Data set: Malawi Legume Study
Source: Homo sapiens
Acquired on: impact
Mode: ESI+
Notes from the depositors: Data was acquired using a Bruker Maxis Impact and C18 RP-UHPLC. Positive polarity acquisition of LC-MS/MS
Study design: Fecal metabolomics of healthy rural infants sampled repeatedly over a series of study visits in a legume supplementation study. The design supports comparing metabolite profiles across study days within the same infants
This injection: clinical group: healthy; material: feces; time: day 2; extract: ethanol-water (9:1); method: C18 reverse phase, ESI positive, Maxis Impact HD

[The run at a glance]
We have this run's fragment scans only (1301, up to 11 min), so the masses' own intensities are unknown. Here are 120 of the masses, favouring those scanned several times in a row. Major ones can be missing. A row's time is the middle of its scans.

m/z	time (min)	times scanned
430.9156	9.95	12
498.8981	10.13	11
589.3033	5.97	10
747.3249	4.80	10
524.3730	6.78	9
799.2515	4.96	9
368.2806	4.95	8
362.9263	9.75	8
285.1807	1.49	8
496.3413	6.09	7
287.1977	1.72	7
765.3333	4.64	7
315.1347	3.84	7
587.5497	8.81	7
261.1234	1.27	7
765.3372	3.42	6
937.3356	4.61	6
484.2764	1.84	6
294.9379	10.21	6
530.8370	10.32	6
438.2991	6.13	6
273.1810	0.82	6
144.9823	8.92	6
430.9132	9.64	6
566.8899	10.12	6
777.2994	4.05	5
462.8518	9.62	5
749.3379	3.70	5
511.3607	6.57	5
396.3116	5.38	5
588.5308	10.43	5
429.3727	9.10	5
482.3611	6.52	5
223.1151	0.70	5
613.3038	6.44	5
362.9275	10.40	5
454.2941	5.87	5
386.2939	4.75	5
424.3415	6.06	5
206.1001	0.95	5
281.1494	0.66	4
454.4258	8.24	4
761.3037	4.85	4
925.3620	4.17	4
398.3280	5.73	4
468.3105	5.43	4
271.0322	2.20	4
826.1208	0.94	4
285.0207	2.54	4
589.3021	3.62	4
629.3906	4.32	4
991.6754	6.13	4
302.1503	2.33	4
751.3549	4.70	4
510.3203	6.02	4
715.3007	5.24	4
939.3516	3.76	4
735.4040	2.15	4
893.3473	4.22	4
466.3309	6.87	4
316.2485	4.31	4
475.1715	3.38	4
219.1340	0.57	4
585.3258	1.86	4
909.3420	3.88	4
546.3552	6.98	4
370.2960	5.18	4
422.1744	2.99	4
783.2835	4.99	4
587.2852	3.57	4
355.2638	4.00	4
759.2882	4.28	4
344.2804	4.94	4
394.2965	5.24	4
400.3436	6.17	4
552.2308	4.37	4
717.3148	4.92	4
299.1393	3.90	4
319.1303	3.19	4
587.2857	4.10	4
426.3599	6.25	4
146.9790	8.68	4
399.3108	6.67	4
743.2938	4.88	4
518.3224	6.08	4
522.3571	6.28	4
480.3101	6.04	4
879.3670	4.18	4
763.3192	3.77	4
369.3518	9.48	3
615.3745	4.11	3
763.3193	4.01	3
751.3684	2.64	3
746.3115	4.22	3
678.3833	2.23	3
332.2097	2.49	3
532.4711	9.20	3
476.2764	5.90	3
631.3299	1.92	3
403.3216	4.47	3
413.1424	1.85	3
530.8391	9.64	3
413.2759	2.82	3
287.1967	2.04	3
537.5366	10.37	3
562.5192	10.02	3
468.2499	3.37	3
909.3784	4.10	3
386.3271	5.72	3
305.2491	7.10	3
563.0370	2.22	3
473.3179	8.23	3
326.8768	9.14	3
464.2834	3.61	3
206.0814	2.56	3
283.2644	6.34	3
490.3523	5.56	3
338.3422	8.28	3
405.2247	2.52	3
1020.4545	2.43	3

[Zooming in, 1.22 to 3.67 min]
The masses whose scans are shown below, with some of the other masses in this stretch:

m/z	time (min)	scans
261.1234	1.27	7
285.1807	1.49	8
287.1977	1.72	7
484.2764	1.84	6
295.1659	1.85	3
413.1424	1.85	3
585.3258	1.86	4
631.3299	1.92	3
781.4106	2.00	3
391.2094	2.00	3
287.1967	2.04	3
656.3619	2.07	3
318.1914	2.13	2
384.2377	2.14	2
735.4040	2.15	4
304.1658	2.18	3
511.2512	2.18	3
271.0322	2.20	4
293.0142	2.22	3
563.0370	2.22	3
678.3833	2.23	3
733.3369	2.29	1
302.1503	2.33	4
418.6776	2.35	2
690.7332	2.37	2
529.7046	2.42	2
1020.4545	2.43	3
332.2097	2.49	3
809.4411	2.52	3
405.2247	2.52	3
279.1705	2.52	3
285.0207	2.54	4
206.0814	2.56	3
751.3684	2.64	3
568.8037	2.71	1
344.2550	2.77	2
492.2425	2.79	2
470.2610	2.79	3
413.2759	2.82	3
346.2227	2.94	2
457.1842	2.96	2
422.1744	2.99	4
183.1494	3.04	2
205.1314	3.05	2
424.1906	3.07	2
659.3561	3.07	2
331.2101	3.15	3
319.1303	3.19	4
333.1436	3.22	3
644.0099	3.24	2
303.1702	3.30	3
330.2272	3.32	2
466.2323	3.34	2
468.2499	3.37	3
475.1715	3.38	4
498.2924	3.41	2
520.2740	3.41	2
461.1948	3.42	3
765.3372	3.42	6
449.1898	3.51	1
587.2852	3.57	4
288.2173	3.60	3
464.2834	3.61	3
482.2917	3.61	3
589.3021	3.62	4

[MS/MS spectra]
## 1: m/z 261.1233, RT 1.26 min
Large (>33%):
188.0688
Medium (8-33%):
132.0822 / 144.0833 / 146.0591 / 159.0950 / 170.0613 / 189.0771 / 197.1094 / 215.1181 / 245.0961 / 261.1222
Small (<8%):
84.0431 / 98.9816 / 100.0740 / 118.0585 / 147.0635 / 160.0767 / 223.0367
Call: Composition C14H17N2O3+; not identified further. A better scan would help confirm this.

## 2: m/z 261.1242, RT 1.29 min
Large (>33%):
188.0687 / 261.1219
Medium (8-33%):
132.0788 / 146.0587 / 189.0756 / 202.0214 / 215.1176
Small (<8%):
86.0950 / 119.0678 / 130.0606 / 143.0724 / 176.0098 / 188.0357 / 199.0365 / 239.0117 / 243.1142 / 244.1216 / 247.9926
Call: Tentative composition C14H17N2O3+. A better scan would help confirm this.

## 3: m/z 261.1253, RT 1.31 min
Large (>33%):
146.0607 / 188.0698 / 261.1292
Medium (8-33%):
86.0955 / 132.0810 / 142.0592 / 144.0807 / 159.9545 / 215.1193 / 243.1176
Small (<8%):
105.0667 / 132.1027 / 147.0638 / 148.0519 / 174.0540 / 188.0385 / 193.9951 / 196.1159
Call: Ion C14H17N2O3+, likely [M+H]+ of C14H16N2O3; structure open.
Candidates for C14H16N2O3 [M+H]+, with the chance of each: 3-(1H-indol-3-yl)-2-(2-oxopropylamino)propanoic acid, CC(=O)CNC(Cc1c[nH]c2ccccc12)C(=O)O: 31%; other: 69%
Peaks: 215.1193 C13H15N2O+ loss of CH2O2; 188.0698 C11H10NO2+ loss of C3H7NO; 174.0540 C10H8NO2+ loss of C4H9NO; 146.0607 C9H8NO+; 144.0807 C10H10N+; 132.0810 C9H10N+; 105.0667 C3H9N2O2+; 86.0955 C5H12N+

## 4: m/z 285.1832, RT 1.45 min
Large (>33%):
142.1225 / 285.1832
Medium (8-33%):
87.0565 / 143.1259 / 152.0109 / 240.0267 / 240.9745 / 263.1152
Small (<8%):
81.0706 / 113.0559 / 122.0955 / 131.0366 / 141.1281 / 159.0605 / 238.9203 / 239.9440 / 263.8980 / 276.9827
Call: Tentative composition C14H25N2O4+. A better scan would help confirm this.
Peaks: 285.1832 C14H25N2O4+ (precursor); 142.1225 C8H16NO+; 141.1281 C9H17O+; 122.0955 C8H12N+; 87.0565 C3H7N2O+; 81.0706 C6H9+

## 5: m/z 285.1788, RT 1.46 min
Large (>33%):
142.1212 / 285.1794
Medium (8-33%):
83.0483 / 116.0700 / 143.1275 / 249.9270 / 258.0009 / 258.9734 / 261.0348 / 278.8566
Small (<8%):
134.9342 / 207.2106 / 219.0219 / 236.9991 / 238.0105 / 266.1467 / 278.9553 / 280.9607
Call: Tentative composition C14H25N2O4+. A better scan would help confirm this.

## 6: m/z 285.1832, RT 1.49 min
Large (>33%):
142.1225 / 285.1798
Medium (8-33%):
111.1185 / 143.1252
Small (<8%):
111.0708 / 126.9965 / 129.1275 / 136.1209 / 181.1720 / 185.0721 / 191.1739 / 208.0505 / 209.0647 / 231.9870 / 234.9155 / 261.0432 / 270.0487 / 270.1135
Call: Tentative composition C14H25N2O4+. A better scan would help confirm this.
Peaks: 285.1798 C14H25N2O4+ (precursor); 142.1225 C8H16NO+

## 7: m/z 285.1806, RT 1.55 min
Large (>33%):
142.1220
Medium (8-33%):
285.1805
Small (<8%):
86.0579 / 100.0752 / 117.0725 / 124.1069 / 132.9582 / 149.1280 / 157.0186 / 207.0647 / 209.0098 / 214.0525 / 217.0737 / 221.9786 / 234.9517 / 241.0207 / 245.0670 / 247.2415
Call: Ion C14H25N2O4+, likely [M+H]+ of C14H24N2O4; structure open. A better scan would help confirm this.
Peaks: 285.1805 C14H25N2O4+ (precursor); 142.1220 C8H16NO+; 100.0752 C5H10NO+

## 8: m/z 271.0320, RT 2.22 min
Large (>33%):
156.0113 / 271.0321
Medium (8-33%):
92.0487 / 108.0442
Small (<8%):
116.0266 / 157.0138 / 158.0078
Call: sulfamethizole, C9H10N4O2S2, [M+H]+, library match (level 2). SMILES Cc1nnc(NS(=O)(=O)c2ccc(N)cc2)s1.
Peaks: 271.0321 C9H11N4O2S2+ (precursor); 156.0113 C6H6NO2S+; 116.0266 C3H6N3S+; 108.0442 C6H6NO+; 92.0487 C6H6N+

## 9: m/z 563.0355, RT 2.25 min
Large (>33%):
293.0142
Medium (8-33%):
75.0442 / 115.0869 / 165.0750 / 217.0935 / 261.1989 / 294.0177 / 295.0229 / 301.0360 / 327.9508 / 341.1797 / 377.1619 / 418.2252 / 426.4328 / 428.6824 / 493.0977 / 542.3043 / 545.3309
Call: Elutes with scan 8, and the two masses fit one molecule, C9H10N4O2S2, as [M+H]+ there and [2M+Na]+ here. Going by this scan only: Small ions: 115.0869 C5H11N2O+, 75.0442 C3H7O2+.

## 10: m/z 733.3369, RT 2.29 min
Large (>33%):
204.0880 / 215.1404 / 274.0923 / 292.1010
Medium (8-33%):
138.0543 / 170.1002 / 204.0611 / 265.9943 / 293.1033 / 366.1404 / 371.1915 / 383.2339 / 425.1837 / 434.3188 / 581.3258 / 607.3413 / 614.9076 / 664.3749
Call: Tentative formulas, best first: C41H53N2O6S2+, score 0.16.

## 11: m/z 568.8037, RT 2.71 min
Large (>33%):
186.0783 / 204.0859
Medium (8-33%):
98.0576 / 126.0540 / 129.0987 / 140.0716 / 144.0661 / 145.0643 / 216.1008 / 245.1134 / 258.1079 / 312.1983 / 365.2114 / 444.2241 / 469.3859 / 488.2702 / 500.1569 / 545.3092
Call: Small ions: 144.0661 C6H10NO3+, 140.0716 C7H10NO2+.

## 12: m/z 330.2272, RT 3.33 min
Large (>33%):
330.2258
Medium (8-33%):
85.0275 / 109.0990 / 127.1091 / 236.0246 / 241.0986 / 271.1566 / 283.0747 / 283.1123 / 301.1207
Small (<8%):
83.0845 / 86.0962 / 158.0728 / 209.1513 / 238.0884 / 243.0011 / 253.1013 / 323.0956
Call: Tentative composition C17H32NO5+. A better scan would help confirm this.

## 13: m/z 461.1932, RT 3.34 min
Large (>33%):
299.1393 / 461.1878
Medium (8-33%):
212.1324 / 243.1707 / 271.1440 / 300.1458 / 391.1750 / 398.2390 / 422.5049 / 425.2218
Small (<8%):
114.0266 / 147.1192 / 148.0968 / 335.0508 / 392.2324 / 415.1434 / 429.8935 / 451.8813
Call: Neutral losses: C6H10O5 to 299.1393. Small ions: 148.0968 C6H14NO3+.

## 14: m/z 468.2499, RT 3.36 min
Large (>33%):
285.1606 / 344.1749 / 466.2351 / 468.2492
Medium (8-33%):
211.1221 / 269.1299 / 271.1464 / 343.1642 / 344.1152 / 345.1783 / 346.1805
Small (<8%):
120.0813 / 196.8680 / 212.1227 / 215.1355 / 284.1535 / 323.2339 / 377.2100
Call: Tentative formulas, best first: C26H34N3O5+, score 0.29. Small ions: 120.0813 C8H10N+.

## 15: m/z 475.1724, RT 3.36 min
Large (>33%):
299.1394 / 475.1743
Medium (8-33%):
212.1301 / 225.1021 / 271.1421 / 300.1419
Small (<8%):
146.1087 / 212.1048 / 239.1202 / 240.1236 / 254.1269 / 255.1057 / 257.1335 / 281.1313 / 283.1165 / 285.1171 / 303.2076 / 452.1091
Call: Tentative formulas, best first: C24H31N2O4S2+, score 0.10; C23H27N2O9+, score 0.09. Neutral losses: C6H8O6 to 299.1394.

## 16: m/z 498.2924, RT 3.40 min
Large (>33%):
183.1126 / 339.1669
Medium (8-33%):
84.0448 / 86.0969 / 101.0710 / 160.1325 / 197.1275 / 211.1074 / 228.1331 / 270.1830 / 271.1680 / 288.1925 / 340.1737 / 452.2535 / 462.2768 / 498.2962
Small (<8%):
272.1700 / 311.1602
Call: Tentative formulas, best first: C23H40N5O7+, score 0.42. Small ions: 101.0710 C4H9N2O+, 86.0969 C5H12N+, 84.0448 C4H6NO+.

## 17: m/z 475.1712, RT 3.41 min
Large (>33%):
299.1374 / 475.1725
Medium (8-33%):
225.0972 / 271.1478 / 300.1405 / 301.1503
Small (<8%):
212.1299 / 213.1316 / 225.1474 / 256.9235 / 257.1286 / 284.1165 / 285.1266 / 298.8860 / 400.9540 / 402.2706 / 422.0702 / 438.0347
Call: Tentative formulas, best first: C23H27N2O9+, score 0.10. Neutral losses: C6H8O6 to 299.1374.

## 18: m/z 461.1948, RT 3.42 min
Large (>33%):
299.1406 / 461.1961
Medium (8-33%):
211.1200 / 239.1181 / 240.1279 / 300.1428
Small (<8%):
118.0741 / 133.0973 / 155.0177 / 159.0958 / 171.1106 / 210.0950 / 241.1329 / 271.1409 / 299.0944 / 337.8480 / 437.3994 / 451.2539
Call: Neutral losses: C6H10O5 to 299.1406.

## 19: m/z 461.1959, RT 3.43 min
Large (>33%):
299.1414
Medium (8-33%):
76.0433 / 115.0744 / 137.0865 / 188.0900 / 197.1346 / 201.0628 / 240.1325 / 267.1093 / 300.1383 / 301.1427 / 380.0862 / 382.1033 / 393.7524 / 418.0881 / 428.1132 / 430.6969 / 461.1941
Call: Neutral losses: C6H10O5 to 299.1414.

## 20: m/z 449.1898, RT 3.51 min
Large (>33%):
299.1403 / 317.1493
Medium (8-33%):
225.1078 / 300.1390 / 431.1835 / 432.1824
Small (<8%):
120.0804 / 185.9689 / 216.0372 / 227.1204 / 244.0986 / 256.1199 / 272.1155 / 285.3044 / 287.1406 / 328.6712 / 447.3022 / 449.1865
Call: Neutral losses: C5H8O4 to 317.1493. Small ions: 120.0804 C8H10N+.

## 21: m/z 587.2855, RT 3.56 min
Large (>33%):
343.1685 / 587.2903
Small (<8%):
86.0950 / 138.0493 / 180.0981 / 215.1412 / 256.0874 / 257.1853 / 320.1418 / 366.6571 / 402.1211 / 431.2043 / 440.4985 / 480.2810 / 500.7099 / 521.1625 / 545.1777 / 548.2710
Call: Tentative composition C33H39N4O6+.
Peaks: 587.2903 C33H39N4O6+ (precursor); 548.2710 C31H38N3O6+ loss of C2HN; 343.1685 C24H23O2+; 257.1853 C13H25N2O3+; 256.0874 C17H10N3+; 180.0981 C5H14N3O4+

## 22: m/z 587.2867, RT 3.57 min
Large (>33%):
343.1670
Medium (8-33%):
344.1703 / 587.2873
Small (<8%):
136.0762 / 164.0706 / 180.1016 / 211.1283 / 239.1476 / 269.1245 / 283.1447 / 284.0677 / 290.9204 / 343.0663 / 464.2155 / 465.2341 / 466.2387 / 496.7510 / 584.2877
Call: Tentative composition C33H39N4O6+.
Candidates for C33H38N4O6 [M+H]+, with the chance of each: C=CC1=C(C)C(Cc2[nH]c(C=c3[nH]c(=CC4=NC(=O)C(C)C4=CC)c(C)c3CCC(=O)O)c(CCC(=O)O)c2C)NC1=O: 9%; Phycourobilin, C=CC1=C(C)C(CC2=NC(=Cc3[nH]c(CC4NC(=O)C(C)=C4C=C)c(C)c3CCC(=O)O)C(CCC(=O)O)=C2C)NC1=O: 6%; other: 85%
Peaks: 587.2873 C33H39N4O6+ (precursor); 466.2387 C31H32NO3+; 283.1447 C17H19N2O2+; 269.1245 C11H17N4O4+; 211.1283 C7H19N2O5+; 180.1016 C10H14NO2+; 164.0706 C9H10NO2+; 136.0762 C8H10NO+

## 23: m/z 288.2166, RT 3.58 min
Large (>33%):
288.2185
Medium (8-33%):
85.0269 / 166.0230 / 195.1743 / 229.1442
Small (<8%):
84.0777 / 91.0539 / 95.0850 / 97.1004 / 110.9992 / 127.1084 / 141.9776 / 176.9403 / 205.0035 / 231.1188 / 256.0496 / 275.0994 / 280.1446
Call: Composition C15H30NO4+; not identified further.

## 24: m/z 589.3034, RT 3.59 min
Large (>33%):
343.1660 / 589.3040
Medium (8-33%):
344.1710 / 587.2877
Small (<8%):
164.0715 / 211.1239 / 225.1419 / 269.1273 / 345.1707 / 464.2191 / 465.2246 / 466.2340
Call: [M+H]+ of C33H40N4O6; best candidate, uncertain: C=CC1=C(C)C(CC2=NC(=Cc3[nH]c(CC4NC(=O)C(C)=C4CC)c(C)c3CCC(=O)O)C(CCC(=O)O)=C2C)NC1=O.
Candidates for C33H40N4O6 [M+H]+, with the chance of each: C=CC1=C(C)C(CC2=NC(=Cc3[nH]c(CC4NC(=O)C(C)=C4CC)c(C)c3CCC(=O)O)C(CCC(=O)O)=C2C)NC1=O: 59%; other: 41%
Peaks: 589.3040 C33H41N4O6+ (precursor); 343.1660 C19H23N2O4+; 211.1239 C14H15N2+; 164.0715 C9H10NO2+

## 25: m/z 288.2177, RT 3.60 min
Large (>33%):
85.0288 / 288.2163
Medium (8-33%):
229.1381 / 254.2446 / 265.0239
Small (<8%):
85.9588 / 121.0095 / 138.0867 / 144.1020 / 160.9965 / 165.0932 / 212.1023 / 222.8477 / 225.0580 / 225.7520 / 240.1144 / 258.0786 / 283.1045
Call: Tentative composition C15H30NO4+.

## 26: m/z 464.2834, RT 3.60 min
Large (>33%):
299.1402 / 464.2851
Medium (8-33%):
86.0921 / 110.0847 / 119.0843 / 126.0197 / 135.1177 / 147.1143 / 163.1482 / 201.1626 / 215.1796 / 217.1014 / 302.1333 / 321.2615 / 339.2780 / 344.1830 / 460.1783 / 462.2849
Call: Tentative composition C26H42NO4S+. A better scan would help confirm this.

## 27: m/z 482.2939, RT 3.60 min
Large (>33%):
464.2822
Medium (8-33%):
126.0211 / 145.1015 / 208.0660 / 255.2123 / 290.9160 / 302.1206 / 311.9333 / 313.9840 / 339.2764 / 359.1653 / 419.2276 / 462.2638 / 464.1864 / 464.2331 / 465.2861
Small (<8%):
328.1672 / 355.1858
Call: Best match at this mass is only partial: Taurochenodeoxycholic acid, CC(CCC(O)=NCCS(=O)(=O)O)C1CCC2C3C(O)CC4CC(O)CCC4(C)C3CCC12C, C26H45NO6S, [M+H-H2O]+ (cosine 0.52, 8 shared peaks). Neutral losses: H2O to 464.2822. Small ions: 145.1015 C11H13+.

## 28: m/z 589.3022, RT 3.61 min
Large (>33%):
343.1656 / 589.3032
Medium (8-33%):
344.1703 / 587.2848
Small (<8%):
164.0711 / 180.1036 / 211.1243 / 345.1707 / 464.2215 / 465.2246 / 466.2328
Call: [M+H]+ of C33H40N4O6; best candidate, uncertain: C=CC1=C(C)C(CC2=NC(=Cc3[nH]c(CC4NC(=O)C(C)=C4CC)c(C)c3CCC(=O)O)C(CCC(=O)O)=C2C)NC1=O.
Candidates for C33H40N4O6 [M+H]+, with the chance of each: C=CC1=C(C)C(CC2=NC(=Cc3[nH]c(CC4NC(=O)C(C)=C4CC)c(C)c3CCC(=O)O)C(CCC(=O)O)=C2C)NC1=O: 59%; other: 41%
Peaks: 589.3032 C33H41N4O6+ (precursor); 343.1656 C19H23N2O4+; 211.1243 C14H15N2+

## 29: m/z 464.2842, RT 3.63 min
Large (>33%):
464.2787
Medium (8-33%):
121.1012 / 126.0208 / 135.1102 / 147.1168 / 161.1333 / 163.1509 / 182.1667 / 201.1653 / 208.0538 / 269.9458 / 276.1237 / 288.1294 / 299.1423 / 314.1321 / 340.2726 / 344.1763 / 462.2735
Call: Tentative composition C26H42NO4S+. A better scan would help confirm this.

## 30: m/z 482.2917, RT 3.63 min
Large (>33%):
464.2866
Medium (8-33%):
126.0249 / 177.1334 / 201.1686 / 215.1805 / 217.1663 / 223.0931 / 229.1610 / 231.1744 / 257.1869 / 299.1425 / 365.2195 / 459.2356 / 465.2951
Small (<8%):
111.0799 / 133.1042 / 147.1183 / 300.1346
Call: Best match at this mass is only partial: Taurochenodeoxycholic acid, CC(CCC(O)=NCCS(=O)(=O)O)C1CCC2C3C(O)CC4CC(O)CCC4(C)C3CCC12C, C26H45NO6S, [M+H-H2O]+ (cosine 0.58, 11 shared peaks).

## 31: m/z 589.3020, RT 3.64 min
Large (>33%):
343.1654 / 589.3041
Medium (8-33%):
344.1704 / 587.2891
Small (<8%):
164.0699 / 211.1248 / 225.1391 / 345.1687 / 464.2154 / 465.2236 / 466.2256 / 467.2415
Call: [M+H]+ of C33H40N4O6; best candidate, uncertain: C=CC1=C(C)C(CC2=NC(=Cc3[nH]c(CC4NC(=O)C(C)=C4CC)c(C)c3CCC(=O)O)C(CCC(=O)O)=C2C)NC1=O.
Candidates for C33H40N4O6 [M+H]+, with the chance of each: C=CC1=C(C)C(CC2=NC(=Cc3[nH]c(CC4NC(=O)C(C)=C4CC)c(C)c3CCC(=O)O)C(CCC(=O)O)=C2C)NC1=O: 59%; other: 41%
Peaks: 589.3041 C33H41N4O6+ (precursor); 343.1654 C19H23N2O4+

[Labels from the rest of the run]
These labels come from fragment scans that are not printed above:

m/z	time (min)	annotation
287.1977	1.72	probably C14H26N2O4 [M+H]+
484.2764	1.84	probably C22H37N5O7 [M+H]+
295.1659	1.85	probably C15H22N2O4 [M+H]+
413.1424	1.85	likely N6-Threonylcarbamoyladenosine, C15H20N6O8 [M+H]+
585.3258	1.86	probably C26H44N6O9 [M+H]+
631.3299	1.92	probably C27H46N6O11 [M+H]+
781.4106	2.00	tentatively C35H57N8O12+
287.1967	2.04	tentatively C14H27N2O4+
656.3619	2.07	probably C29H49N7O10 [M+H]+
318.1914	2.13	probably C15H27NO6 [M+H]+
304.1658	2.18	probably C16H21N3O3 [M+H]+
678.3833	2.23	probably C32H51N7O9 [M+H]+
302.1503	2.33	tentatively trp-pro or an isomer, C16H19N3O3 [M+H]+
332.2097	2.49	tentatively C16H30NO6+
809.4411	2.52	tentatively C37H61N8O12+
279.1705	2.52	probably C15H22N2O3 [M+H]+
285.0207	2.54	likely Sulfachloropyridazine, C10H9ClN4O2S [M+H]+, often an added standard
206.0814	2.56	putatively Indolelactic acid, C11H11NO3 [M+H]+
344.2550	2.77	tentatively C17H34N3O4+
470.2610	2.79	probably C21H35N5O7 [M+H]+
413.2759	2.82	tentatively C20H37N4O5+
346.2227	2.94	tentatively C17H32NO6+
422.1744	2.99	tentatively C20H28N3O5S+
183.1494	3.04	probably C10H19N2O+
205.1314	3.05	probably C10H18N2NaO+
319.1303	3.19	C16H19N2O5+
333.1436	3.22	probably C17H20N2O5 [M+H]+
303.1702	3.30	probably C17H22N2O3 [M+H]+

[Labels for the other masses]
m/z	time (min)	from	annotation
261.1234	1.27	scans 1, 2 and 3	probably C14H16N2O3 [M+H]+
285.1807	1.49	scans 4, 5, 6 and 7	probably C14H24N2O4 [M+H]+
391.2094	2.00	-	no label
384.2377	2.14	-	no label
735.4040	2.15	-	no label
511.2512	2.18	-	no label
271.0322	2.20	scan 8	putatively sulfamethizole, C9H10N4O2S2 [M+H]+, often an added standard
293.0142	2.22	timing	probably [M+Na]+ of the molecule that gives 271.0322 (putatively sulfamethizole), often an added standard
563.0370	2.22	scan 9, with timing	probably [2M+Na]+ of the molecule that gives 271.0322 (putatively sulfamethizole), often an added standard
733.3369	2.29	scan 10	no label
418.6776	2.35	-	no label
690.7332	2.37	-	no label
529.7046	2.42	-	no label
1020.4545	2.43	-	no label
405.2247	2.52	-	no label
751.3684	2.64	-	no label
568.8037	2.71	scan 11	no label
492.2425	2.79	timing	probably [M+Na]+ of the molecule that gives 470.2610 (C21H35N5O7)
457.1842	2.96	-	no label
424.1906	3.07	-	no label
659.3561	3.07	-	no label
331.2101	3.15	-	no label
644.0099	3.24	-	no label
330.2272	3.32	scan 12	tentatively C17H32NO5+
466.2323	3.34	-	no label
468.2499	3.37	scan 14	no label
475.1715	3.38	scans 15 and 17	no label
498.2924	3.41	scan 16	no label
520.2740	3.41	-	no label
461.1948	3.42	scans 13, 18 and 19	no label
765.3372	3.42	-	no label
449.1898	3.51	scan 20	no label
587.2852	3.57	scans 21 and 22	tentatively C33H39N4O6+
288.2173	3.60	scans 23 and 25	probably C15H30NO4+
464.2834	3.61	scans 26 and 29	tentatively C26H42NO4S+
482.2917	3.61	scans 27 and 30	no label
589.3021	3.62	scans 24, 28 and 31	tentatively C=CC1=C(C)C(CC2=NC(=Cc3[nH]c(CC4NC(=O)C(C)=C4CC)c(C)c3CCC(=O)O)C(CCC(=O)O)=C2C)NC1=O, C33H40N4O6 [M+H]+

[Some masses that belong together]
- At 2.20 min, 3 masses probably come from one molecule, putatively sulfamethizole (C9H10N4O2S2), often an added standard: 271.0322 [M+H]+, 293.0142 [M+Na]+ and 563.0370 [2M+Na]+.
- At 2.79 min, 2 masses probably come from one molecule, C21H35N5O7: 470.2610 [M+H]+ and 492.2425 [M+Na]+.